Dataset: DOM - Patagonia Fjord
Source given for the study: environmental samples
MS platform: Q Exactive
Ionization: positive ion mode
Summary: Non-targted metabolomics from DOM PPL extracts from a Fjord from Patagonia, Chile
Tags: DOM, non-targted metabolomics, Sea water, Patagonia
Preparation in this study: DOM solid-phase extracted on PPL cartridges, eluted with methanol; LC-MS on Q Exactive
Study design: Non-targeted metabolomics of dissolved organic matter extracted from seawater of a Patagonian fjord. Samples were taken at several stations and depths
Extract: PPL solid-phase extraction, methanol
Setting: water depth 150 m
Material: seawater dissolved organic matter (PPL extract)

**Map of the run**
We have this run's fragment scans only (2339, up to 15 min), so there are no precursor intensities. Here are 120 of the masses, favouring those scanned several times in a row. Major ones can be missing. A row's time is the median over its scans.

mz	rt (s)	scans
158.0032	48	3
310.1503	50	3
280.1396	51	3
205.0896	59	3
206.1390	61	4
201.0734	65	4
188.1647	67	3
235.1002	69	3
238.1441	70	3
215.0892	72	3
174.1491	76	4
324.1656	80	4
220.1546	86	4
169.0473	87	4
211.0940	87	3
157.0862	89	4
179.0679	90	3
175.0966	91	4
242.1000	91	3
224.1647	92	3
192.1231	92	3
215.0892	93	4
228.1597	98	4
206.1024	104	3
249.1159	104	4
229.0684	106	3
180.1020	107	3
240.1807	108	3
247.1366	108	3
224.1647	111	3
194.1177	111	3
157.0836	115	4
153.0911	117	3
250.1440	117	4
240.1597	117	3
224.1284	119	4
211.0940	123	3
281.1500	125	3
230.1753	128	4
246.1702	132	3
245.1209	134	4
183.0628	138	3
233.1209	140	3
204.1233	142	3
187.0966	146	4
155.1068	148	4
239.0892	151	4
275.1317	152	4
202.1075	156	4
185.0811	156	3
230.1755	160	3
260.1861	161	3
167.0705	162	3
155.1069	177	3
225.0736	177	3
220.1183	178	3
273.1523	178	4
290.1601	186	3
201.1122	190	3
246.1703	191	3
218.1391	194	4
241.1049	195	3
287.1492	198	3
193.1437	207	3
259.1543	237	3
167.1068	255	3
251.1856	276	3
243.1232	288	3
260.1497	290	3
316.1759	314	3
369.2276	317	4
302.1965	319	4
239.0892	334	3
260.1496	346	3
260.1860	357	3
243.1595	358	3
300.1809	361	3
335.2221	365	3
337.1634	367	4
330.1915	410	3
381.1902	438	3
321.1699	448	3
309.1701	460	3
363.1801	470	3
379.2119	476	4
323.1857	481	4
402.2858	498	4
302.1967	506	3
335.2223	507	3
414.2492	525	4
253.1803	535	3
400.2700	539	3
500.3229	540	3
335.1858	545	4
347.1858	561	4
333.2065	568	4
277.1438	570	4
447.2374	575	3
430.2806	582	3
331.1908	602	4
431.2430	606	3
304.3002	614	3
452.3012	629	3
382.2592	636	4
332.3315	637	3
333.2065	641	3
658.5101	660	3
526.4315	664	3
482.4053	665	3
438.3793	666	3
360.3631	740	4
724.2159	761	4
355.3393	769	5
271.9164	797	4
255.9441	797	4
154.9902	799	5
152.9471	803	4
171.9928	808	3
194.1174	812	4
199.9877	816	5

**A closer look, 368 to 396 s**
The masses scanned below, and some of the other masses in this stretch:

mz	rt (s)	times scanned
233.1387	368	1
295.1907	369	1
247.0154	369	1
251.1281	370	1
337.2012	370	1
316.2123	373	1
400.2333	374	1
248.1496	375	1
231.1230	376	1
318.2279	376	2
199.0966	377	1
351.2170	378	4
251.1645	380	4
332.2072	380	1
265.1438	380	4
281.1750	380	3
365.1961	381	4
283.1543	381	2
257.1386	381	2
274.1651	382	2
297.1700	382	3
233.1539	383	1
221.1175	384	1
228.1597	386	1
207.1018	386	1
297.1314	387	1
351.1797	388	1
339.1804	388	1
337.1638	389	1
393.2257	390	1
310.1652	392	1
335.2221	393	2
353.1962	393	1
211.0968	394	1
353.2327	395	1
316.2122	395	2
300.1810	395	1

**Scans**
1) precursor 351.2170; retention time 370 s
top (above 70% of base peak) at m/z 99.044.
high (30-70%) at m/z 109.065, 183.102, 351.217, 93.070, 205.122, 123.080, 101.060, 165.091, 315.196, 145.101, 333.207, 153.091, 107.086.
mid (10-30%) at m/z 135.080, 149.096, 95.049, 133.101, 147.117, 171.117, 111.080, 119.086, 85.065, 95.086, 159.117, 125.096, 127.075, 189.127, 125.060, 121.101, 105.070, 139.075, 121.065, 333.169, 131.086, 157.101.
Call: Ion formula C20H31O5+; adduct and structure open. (p = 1.00).
Assigned peaks:
351.217 precursor
333.207 C20H29O4+ (loss of H2O)
315.196 C20H27O3+ (loss of 2 H2O)
205.122 C13H17O2+
189.127 C13H17O+
183.102 C10H15O3+
171.117 C13H15+
159.117 C12H15+
157.101 C12H13+
153.091 C9H13O2+
147.117 C11H15+
139.075 C8H11O2+
131.086 C10H11+
127.075 C7H11O2+
125.096 C8H13O+
119.086 C9H11+
111.080 C7H11O+
109.065 C7H9O+
107.086 C8H11+
105.070 C8H9+
101.060 C5H9O2+
99.044 C5H7O2+
95.086 C7H11+
95.049 C6H7O+
93.070 C7H9+
85.065 C5H9O+

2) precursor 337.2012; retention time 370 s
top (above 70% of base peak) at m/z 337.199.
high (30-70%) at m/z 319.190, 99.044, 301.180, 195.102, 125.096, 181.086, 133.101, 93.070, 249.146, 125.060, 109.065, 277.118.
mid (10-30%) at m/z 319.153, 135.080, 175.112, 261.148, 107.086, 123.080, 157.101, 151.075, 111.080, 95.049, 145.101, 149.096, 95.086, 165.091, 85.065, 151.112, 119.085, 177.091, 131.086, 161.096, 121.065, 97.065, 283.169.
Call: Ion formula C19H29O5+; adduct and structure open. (p = 1.00).
Assigned peaks:
337.199 precursor
319.190 C19H27O4+ (loss of H2O)
301.180 C19H25O3+ (loss of 2 H2O)
283.169 C19H23O2+ (loss of 3 H2O)
261.148 C16H21O3+ (loss of C3H8O2)
195.102 C11H15O3+
181.086 C10H13O3+
177.091 C11H13O2+
175.112 C12H15O+
161.096 C11H13O+
157.101 C12H13+
151.112 C10H15O+
151.075 C9H11O2+
131.086 C10H11+
125.096 C8H13O+
119.085 C9H11+
111.080 C7H11O+
109.065 C7H9O+
107.086 C8H11+
99.044 C5H7O2+
97.065 C6H9O+
95.086 C7H11+
95.049 C6H7O+
93.070 C7H9+
85.065 C5H9O+

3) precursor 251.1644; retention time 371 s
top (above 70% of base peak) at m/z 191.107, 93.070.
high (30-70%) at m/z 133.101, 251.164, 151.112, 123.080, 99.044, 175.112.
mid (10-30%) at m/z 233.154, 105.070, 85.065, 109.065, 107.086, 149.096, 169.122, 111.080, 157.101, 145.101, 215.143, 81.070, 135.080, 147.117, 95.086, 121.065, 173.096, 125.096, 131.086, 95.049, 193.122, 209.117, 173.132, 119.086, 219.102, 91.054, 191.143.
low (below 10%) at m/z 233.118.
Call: Level 3: related to the [M+H-2H2O]+ ion of Dihydroartemisinin, CC1CCC2C(C)C(O)OC3OC4(C)CCC1C32OO4, with +H2 (+2.0157 Da). 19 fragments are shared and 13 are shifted. That gives C15H23O3+. Treat the relationship as a lead only.
Assigned peaks:
251.164 precursor
233.154 C15H21O2+ (loss of H2O)
215.143 C15H19O+ (loss of 2 H2O)
193.122 C12H17O2+ (loss of C3H6O)
191.143 C13H19O+ (loss of C2H4O2)
191.107 C12H15O2+ (loss of C3H8O)
175.112 C12H15O+ (loss of C3H8O2)
173.132 C13H17+ (loss of C2H6O3)
173.096 C12H13O+
157.101 C12H13+
151.112 C10H15O+
147.117 C11H15+
131.086 C10H11+
125.096 C8H13O+
119.086 C9H11+
111.080 C7H11O+
109.065 C7H9O+
107.086 C8H11+
105.070 C8H9+
95.086 C7H11+
95.049 C6H7O+
93.070 C7H9+
91.054 C7H7+
85.065 C5H9O+
81.070 C6H9+

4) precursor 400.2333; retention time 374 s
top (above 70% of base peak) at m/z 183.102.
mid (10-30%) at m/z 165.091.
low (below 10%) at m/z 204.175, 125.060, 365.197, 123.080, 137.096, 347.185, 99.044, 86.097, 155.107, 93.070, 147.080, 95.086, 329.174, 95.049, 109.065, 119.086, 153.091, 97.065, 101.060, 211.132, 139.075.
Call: Likely formula C20H30O7 ([M+NH4]+, ion C20H34NO7+). (p = 0.93).
Assigned peaks:
365.197 C20H29O6+ (loss of H2O + NH3)
204.175 C14H22N+
183.102 C10H15O3+
137.096 C9H13O+

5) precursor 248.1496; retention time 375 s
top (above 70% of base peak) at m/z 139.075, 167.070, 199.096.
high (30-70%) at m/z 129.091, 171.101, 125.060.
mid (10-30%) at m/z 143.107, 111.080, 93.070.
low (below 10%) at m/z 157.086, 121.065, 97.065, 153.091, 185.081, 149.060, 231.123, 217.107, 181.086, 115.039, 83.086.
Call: Ion formula C11H22NO5+; adduct and structure open. (p = 1.00). Likely class: Keto acids and derivatives.
Assigned peaks:
199.096 C10H15O4+
185.081 C9H13O4+
171.101 C9H15O3+ (loss of C2H7NO2)
167.070 C9H11O3+
157.086 C8H13O3+ (loss of C3H9NO2)
153.091 C9H13O2+
149.060 C9H9O2+
143.107 C8H15O2+
139.075 C8H11O2+
129.091 C7H13O2+
111.080 C7H11O+
97.065 C6H9O+
93.070 C7H9+

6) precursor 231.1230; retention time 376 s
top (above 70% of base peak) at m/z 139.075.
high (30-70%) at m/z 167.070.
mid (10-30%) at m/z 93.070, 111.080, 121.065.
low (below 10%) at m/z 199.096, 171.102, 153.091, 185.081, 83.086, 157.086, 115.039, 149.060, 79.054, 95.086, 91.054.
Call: Likely formula C11H18O5 ([M+H]+, ion C11H19O5+). (p = 0.99).
Assigned peaks:
199.096 C10H15O4+ (loss of CH4O)
171.102 C9H15O3+ (loss of C2H4O2)
167.070 C9H11O3+
153.091 C9H13O2+ (loss of C2H6O3)
139.075 C8H11O2+ (loss of C3H8O3)
111.080 C7H11O+
93.070 C7H9+
Chance of each structure for C11H18O5 [M+H]+:
dimethyl 4-oxononanedioate, COC(=O)CCCCC(=O)CCC(=O)OC: 0.18
not listed: 0.82

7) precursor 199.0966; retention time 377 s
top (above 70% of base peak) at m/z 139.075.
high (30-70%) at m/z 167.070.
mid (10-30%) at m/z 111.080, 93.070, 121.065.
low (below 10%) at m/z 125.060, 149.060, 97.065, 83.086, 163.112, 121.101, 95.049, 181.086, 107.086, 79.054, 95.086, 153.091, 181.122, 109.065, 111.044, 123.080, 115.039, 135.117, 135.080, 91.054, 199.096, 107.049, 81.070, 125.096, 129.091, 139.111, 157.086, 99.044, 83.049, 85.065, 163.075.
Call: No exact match. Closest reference: 2,6-Dimethoxy-4-methylphenol, COc1cc(C)cc(OC)c1O ([M+H]+ 169.0859), shifted by +30.0106 (+CH2O). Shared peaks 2, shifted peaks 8. Likely C10H14O4, observed as [M+H]+. Treat the relationship as a lead only.
Assigned peaks:
199.096 precursor
167.070 C9H11O3+ (loss of CH4O)
139.075 C8H11O2+ (loss of C2H4O2)
111.080 C7H11O+ (loss of C3H4O3)
109.065 C7H9O+ (loss of C3H6O3)
107.049 C7H7O+ (loss of C3H8O3)
99.044 C5H7O2+
97.065 C6H9O+
95.049 C6H7O+
91.054 C7H7+
83.049 C5H7O+
81.070 C6H9+
79.054 C6H7+

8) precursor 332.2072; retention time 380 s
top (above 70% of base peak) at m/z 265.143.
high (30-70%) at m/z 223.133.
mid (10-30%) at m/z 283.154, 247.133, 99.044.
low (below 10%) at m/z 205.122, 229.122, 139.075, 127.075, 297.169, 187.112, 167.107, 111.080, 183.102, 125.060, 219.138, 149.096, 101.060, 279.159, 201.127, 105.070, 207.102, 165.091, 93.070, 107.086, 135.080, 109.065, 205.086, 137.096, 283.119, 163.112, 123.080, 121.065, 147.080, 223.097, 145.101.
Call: Likely formula C16H26O6 ([M+NH4]+, ion C16H30NO6+). (p = 1.00).
Assigned peaks:
297.169 C16H25O5+ (loss of H2O + NH3)
283.154 C15H23O5+
265.143 C15H21O4+
247.133 C15H19O3+
229.122 C15H17O2+
223.133 C13H19O3+
205.122 C13H17O2+
187.112 C13H15O+
139.075 C8H11O2+
127.075 C7H11O2+
99.044 C5H7O2+

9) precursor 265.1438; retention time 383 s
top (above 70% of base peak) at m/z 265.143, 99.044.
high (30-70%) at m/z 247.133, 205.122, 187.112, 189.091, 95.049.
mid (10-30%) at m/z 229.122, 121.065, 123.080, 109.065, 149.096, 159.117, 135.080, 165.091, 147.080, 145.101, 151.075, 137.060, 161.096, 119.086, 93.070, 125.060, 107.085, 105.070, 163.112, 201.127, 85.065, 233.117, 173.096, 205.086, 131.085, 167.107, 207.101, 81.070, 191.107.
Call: Ion formula C15H21O4+; adduct and structure open. (p = 1.00).
Assigned peaks:
265.143 precursor
247.133 C15H19O3+ (loss of H2O)
233.117 C14H17O3+ (loss of CH4O)
229.122 C15H17O2+ (loss of 2 H2O)
207.101 C12H15O3+ (loss of C3H6O)
205.122 C13H17O2+ (loss of C2H4O2)
205.086 C12H13O3+ (loss of C3H8O)
201.127 C14H17O+ (loss of CH2O2 + H2O)
191.107 C12H15O2+ (loss of C3H6O2)
189.091 C12H13O2+ (loss of C3H8O2)
187.112 C13H15O+ (loss of C2H6O3)
173.096 C12H13O+ (loss of C3H8O3)
167.107 C10H15O2+ (loss of C5H6O2)
163.112 C11H15O+
161.096 C11H13O+
159.117 C12H15+
151.075 C9H11O2+
147.080 C10H11O+
137.060 C8H9O2+
131.085 C10H11+
119.086 C9H11+
109.065 C7H9O+
107.085 C8H11+
105.070 C8H9+
99.044 C5H7O2+
95.049 C6H7O+
93.070 C7H9+
85.065 C5H9O+
81.070 C6H9+

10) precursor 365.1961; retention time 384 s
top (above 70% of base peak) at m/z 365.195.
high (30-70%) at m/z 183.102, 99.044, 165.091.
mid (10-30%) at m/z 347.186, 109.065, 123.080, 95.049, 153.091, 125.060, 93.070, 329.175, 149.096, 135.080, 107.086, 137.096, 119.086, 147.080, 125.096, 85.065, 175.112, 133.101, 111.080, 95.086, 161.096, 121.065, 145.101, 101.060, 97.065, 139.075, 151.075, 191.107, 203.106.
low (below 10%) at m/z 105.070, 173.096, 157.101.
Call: Ion formula C20H29O6+; adduct and structure open. (p = 0.99).
Assigned peaks:
365.195 precursor
347.186 C20H27O5+ (loss of H2O)
329.175 C20H25O4+ (loss of 2 H2O)
203.106 C13H15O2+
191.107 C12H15O2+
183.102 C10H15O3+
175.112 C12H15O+
173.096 C12H13O+
161.096 C11H13O+
157.101 C12H13+
153.091 C9H13O2+
151.075 C9H11O2+
147.080 C10H11O+
139.075 C8H11O2+
137.096 C9H13O+
125.096 C8H13O+
119.086 C9H11+
111.080 C7H11O+
109.065 C7H9O+
107.086 C8H11+
105.070 C8H9+
101.060 C5H9O2+
99.044 C5H7O2+
97.065 C6H9O+
95.086 C7H11+
95.049 C6H7O+
93.070 C7H9+
85.065 C5H9O+

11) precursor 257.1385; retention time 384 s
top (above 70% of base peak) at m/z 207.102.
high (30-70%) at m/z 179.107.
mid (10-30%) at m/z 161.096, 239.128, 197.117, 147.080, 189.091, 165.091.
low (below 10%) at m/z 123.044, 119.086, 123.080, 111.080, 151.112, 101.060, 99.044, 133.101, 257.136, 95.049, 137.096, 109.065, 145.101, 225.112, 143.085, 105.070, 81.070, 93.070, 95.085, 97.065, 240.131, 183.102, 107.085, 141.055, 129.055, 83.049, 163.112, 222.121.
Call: Ion formula C13H21O5+; adduct and structure open. (p = 1.00).
Assigned peaks:
257.136 precursor
239.128 C13H19O4+ (loss of H2O)
207.102 C12H15O3+
197.117 C11H17O3+ (loss of C2H4O2)
189.091 C12H13O2+
179.107 C11H15O2+ (loss of C2H6O3)
161.096 C11H13O+
151.112 C10H15O+
147.080 C10H11O+
137.096 C9H13O+
123.044 C7H7O2+
119.086 C9H11+
111.080 C7H11O+
109.065 C7H9O+
101.060 C5H9O2+
99.044 C5H7O2+
95.049 C6H7O+

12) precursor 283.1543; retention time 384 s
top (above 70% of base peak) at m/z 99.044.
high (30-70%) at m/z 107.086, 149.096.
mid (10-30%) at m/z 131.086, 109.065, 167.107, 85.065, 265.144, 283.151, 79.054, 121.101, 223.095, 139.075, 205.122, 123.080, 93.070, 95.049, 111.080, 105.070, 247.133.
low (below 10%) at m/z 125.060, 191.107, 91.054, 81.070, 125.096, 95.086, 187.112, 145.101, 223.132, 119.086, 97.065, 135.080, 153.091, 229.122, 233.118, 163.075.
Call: Ion formula C15H23O5+; adduct and structure open. This scan alone may not settle the call. (p = 0.98).
Assigned peaks:
283.151 precursor
265.144 C15H21O4+ (loss of H2O)
247.133 C15H19O3+ (loss of 2 H2O)
233.118 C14H17O3+
229.122 C15H17O2+ (loss of 3 H2O)
205.122 C13H17O2+ (loss of C2H6O3)
191.107 C12H15O2+ (loss of C3H8O3)
187.112 C13H15O+
167.107 C10H15O2+
163.075 C10H11O2+
153.091 C9H13O2+
139.075 C8H11O2+
131.086 C10H11+
125.096 C8H13O+
119.086 C9H11+
111.080 C7H11O+
109.065 C7H9O+
107.086 C8H11+
105.070 C8H9+
99.044 C5H7O2+
97.065 C6H9O+
95.086 C7H11+
95.049 C6H7O+
93.070 C7H9+
91.054 C7H7+
85.065 C5H9O+
81.070 C6H9+
79.054 C6H7+

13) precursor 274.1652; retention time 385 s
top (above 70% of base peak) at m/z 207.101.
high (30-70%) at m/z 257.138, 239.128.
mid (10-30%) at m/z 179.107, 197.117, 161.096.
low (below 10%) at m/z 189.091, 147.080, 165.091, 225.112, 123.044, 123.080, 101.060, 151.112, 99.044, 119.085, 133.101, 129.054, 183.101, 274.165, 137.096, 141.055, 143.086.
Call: Likely formula C13H20O5 ([M+NH4]+, ion C13H24NO5+). (p = 1.00).
Assigned peaks:
274.165 precursor
257.138 C13H21O5+ (loss of NH3)
239.128 C13H19O4+ (loss of H2O + NH3)
207.101 C12H15O3+
197.117 C11H17O3+ (loss of C2H7NO2)
189.091 C12H13O2+
179.107 C11H15O2+
161.096 C11H13O+
147.080 C10H11O+

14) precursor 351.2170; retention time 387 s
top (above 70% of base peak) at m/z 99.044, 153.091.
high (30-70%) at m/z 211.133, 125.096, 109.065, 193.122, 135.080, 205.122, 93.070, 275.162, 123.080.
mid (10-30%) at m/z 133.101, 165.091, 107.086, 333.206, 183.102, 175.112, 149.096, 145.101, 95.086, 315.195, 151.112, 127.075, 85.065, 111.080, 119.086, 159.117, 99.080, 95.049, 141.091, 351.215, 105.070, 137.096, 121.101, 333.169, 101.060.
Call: Ion formula C20H31O5+; adduct and structure open. (p = 1.00).
Assigned peaks:
351.215 precursor
333.206 C20H29O4+ (loss of H2O)
315.195 C20H27O3+ (loss of 2 H2O)
211.133 C12H19O3+
205.122 C13H17O2+
193.122 C12H17O2+
183.102 C10H15O3+
175.112 C12H15O+
159.117 C12H15+
153.091 C9H13O2+
151.112 C10H15O+
141.091 C8H13O2+
137.096 C9H13O+
127.075 C7H11O2+
125.096 C8H13O+
119.086 C9H11+
111.080 C7H11O+
109.065 C7H9O+
107.086 C8H11+
105.070 C8H9+
101.060 C5H9O2+
99.080 C6H11O+
99.044 C5H7O2+
95.086 C7H11+
95.049 C6H7O+
93.070 C7H9+
85.065 C5H9O+

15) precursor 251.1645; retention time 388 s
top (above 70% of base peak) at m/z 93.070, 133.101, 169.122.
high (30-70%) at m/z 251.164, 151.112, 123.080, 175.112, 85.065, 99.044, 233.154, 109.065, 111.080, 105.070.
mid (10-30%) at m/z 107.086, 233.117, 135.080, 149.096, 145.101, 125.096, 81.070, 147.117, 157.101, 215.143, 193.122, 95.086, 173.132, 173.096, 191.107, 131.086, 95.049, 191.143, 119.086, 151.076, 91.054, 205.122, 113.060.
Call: Ion formula C15H23O3+; adduct and structure open. (p = 1.00).
Assigned peaks:
251.164 precursor
233.154 C15H21O2+ (loss of H2O)
215.143 C15H19O+ (loss of 2 H2O)
205.122 C13H17O2+ (loss of C2H6O)
193.122 C12H17O2+ (loss of C3H6O)
191.143 C13H19O+ (loss of C2H4O2)
191.107 C12H15O2+ (loss of C3H8O)
175.112 C12H15O+ (loss of C3H8O2)
173.132 C13H17+ (loss of C2H6O3)
173.096 C12H13O+
169.122 C10H17O2+ (loss of C5H6O)
157.101 C12H13+
151.112 C10H15O+
151.076 C9H11O2+
147.117 C11H15+
131.086 C10H11+
125.096 C8H13O+
119.086 C9H11+
113.060 C6H9O2+
111.080 C7H11O+
109.065 C7H9O+
107.086 C8H11+
105.070 C8H9+
99.044 C5H7O2+
95.086 C7H11+
95.049 C6H7O+
93.070 C7H9+
91.054 C7H7+
85.065 C5H9O+
81.070 C6H9+

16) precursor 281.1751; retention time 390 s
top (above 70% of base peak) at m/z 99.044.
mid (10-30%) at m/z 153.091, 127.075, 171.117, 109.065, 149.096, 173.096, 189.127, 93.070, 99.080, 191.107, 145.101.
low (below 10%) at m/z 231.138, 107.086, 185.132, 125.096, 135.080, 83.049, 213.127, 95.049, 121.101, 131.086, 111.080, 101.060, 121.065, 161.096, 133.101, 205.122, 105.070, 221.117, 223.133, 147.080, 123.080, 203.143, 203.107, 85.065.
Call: Likely formula C16H24O4 ([M+H]+, ion C16H25O4+). (p = 0.82).
Assigned peaks:
231.138 C15H19O2+
223.133 C13H19O3+ (loss of C3H6O)
221.117 C13H17O3+ (loss of C3H8O)
213.127 C15H17O+
205.122 C13H17O2+ (loss of C3H8O2)
203.143 C14H19O+ (loss of C2H6O3)
203.107 C13H15O2+
191.107 C12H15O2+ (loss of C4H10O2)
189.127 C13H17O+ (loss of C3H8O3)
185.132 C14H17+
171.117 C13H15+
161.096 C11H13O+
153.091 C9H13O2+
147.080 C10H11O+
131.086 C10H11+
127.075 C7H11O2+
125.096 C8H13O+
111.080 C7H11O+
109.065 C7H9O+
107.086 C8H11+
105.070 C8H9+
101.060 C5H9O2+
99.080 C6H11O+
99.044 C5H7O2+
95.049 C6H7O+
93.070 C7H9+
85.065 C5H9O+
83.049 C5H7O+

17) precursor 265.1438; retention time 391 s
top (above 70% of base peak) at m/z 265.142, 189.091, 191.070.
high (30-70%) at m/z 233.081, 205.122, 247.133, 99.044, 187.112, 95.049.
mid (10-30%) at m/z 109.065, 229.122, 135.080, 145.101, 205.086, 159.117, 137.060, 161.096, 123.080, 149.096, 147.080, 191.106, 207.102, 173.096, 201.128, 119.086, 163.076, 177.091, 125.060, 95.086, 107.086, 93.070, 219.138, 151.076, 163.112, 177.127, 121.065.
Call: Ion formula C15H21O4+; adduct and structure open. (p = 1.00).
Assigned peaks:
265.142 precursor
247.133 C15H19O3+ (loss of H2O)
229.122 C15H17O2+ (loss of 2 H2O)
219.138 C14H19O2+ (loss of CH2O2)
207.102 C12H15O3+ (loss of C3H6O)
205.122 C13H17O2+ (loss of C2H4O2)
205.086 C12H13O3+ (loss of C3H8O)
201.128 C14H17O+ (loss of CH2O2 + H2O)
191.106 C12H15O2+ (loss of C3H6O2)
191.070 C11H11O3+ (loss of C4H10O)
189.091 C12H13O2+ (loss of C3H8O2)
187.112 C13H15O+ (loss of C2H6O3)
177.127 C12H17O+ (loss of C3H4O3)
177.091 C11H13O2+ (loss of C4H8O2)
173.096 C12H13O+ (loss of C3H8O3)
163.112 C11H15O+
163.076 C10H11O2+
161.096 C11H13O+
159.117 C12H15+
151.076 C9H11O2+
147.080 C10H11O+
137.060 C8H9O2+
119.086 C9H11+
109.065 C7H9O+
107.086 C8H11+
99.044 C5H7O2+
95.086 C7H11+
95.049 C6H7O+
93.070 C7H9+

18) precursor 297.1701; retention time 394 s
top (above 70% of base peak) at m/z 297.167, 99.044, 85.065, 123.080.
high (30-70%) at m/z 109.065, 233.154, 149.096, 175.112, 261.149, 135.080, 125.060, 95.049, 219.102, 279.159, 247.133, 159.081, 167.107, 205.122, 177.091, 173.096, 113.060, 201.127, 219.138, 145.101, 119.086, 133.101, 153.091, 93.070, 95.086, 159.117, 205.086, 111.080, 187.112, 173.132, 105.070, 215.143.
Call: Ion formula C16H25O5+; adduct and structure open. (p = 1.00).
Assigned peaks:
297.167 precursor
279.159 C16H23O4+ (loss of H2O)
261.149 C16H21O3+ (loss of 2 H2O)
247.133 C15H19O3+
233.154 C15H21O2+ (loss of CH2O2 + H2O)
219.138 C14H19O2+ (loss of C2H6O3)
219.102 C13H15O3+
215.143 C15H19O+
205.122 C13H17O2+ (loss of C3H8O3)
201.127 C14H17O+
187.112 C13H15O+
177.091 C11H13O2+
175.112 C12H15O+
173.132 C13H17+
167.107 C10H15O2+
159.117 C12H15+
159.081 C11H11O+
153.091 C9H13O2+
119.086 C9H11+
113.060 C6H9O2+
111.080 C7H11O+
109.065 C7H9O+
105.070 C8H9+
99.044 C5H7O2+
95.086 C7H11+
95.049 C6H7O+
93.070 C7H9+
85.065 C5H9O+

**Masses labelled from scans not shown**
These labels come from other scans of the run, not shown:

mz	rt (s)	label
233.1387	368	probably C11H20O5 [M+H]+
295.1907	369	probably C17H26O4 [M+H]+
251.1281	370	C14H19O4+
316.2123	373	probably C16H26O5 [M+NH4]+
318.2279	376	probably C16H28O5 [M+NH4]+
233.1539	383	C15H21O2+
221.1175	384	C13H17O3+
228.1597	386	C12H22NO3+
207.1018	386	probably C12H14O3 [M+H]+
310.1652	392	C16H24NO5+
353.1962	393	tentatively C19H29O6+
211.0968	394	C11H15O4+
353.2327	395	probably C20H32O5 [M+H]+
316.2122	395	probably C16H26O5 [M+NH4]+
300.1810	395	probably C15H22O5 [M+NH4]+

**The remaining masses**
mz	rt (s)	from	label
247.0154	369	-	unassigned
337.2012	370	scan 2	C19H29O5+
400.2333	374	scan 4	probably C20H30O7 [M+NH4]+
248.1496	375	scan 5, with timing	probably [M+NH4]+ of the molecule that gives 231.1230 (C11H18O5)
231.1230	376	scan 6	probably C11H18O5 [M+H]+
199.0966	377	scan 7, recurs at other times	probably C10H14O4 [M+H]+ (perhaps background, or a peak's tail)
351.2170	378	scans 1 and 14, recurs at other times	C20H31O5+ (perhaps background, or a peak's tail)
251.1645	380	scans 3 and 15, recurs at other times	C15H23O3+ (perhaps background, or a peak's tail)
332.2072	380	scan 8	probably C16H26O6 [M+NH4]+
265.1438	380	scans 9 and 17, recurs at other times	C15H21O4+ (perhaps background, or a peak's tail)
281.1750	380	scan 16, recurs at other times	probably C16H24O4 [M+H]+ (perhaps background, or a peak's tail)
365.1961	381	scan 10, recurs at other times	C20H29O6+ (perhaps background, or a peak's tail)
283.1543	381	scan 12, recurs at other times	probably C15H23O5+ (perhaps background, or a peak's tail)
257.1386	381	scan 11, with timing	probably [M+H]+ of the molecule that gives 274.1651 (C13H20O5)
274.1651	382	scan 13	probably C13H20O5 [M+NH4]+
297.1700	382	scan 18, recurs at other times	C16H25O5+ (perhaps background, or a peak's tail)
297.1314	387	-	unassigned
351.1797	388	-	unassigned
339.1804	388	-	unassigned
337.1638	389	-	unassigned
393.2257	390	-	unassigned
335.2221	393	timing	probably [M+H-H2O]+ of the molecule that gives 353.2327 (C20H32O5)

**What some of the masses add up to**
- At 376 s, 2 masses probably come from one molecule, C11H18O5: 231.1230 [M+H]+ and 248.1496 [M+NH4]+.
- At 382 s, 2 masses probably come from one molecule, C13H20O5: 274.1651 [M+NH4]+ and 257.1386 [M+H]+.
- At 395 s, 2 masses probably come from one molecule, C20H32O5: 353.2327 [M+H]+ and 335.2221 [M+H-H2O]+.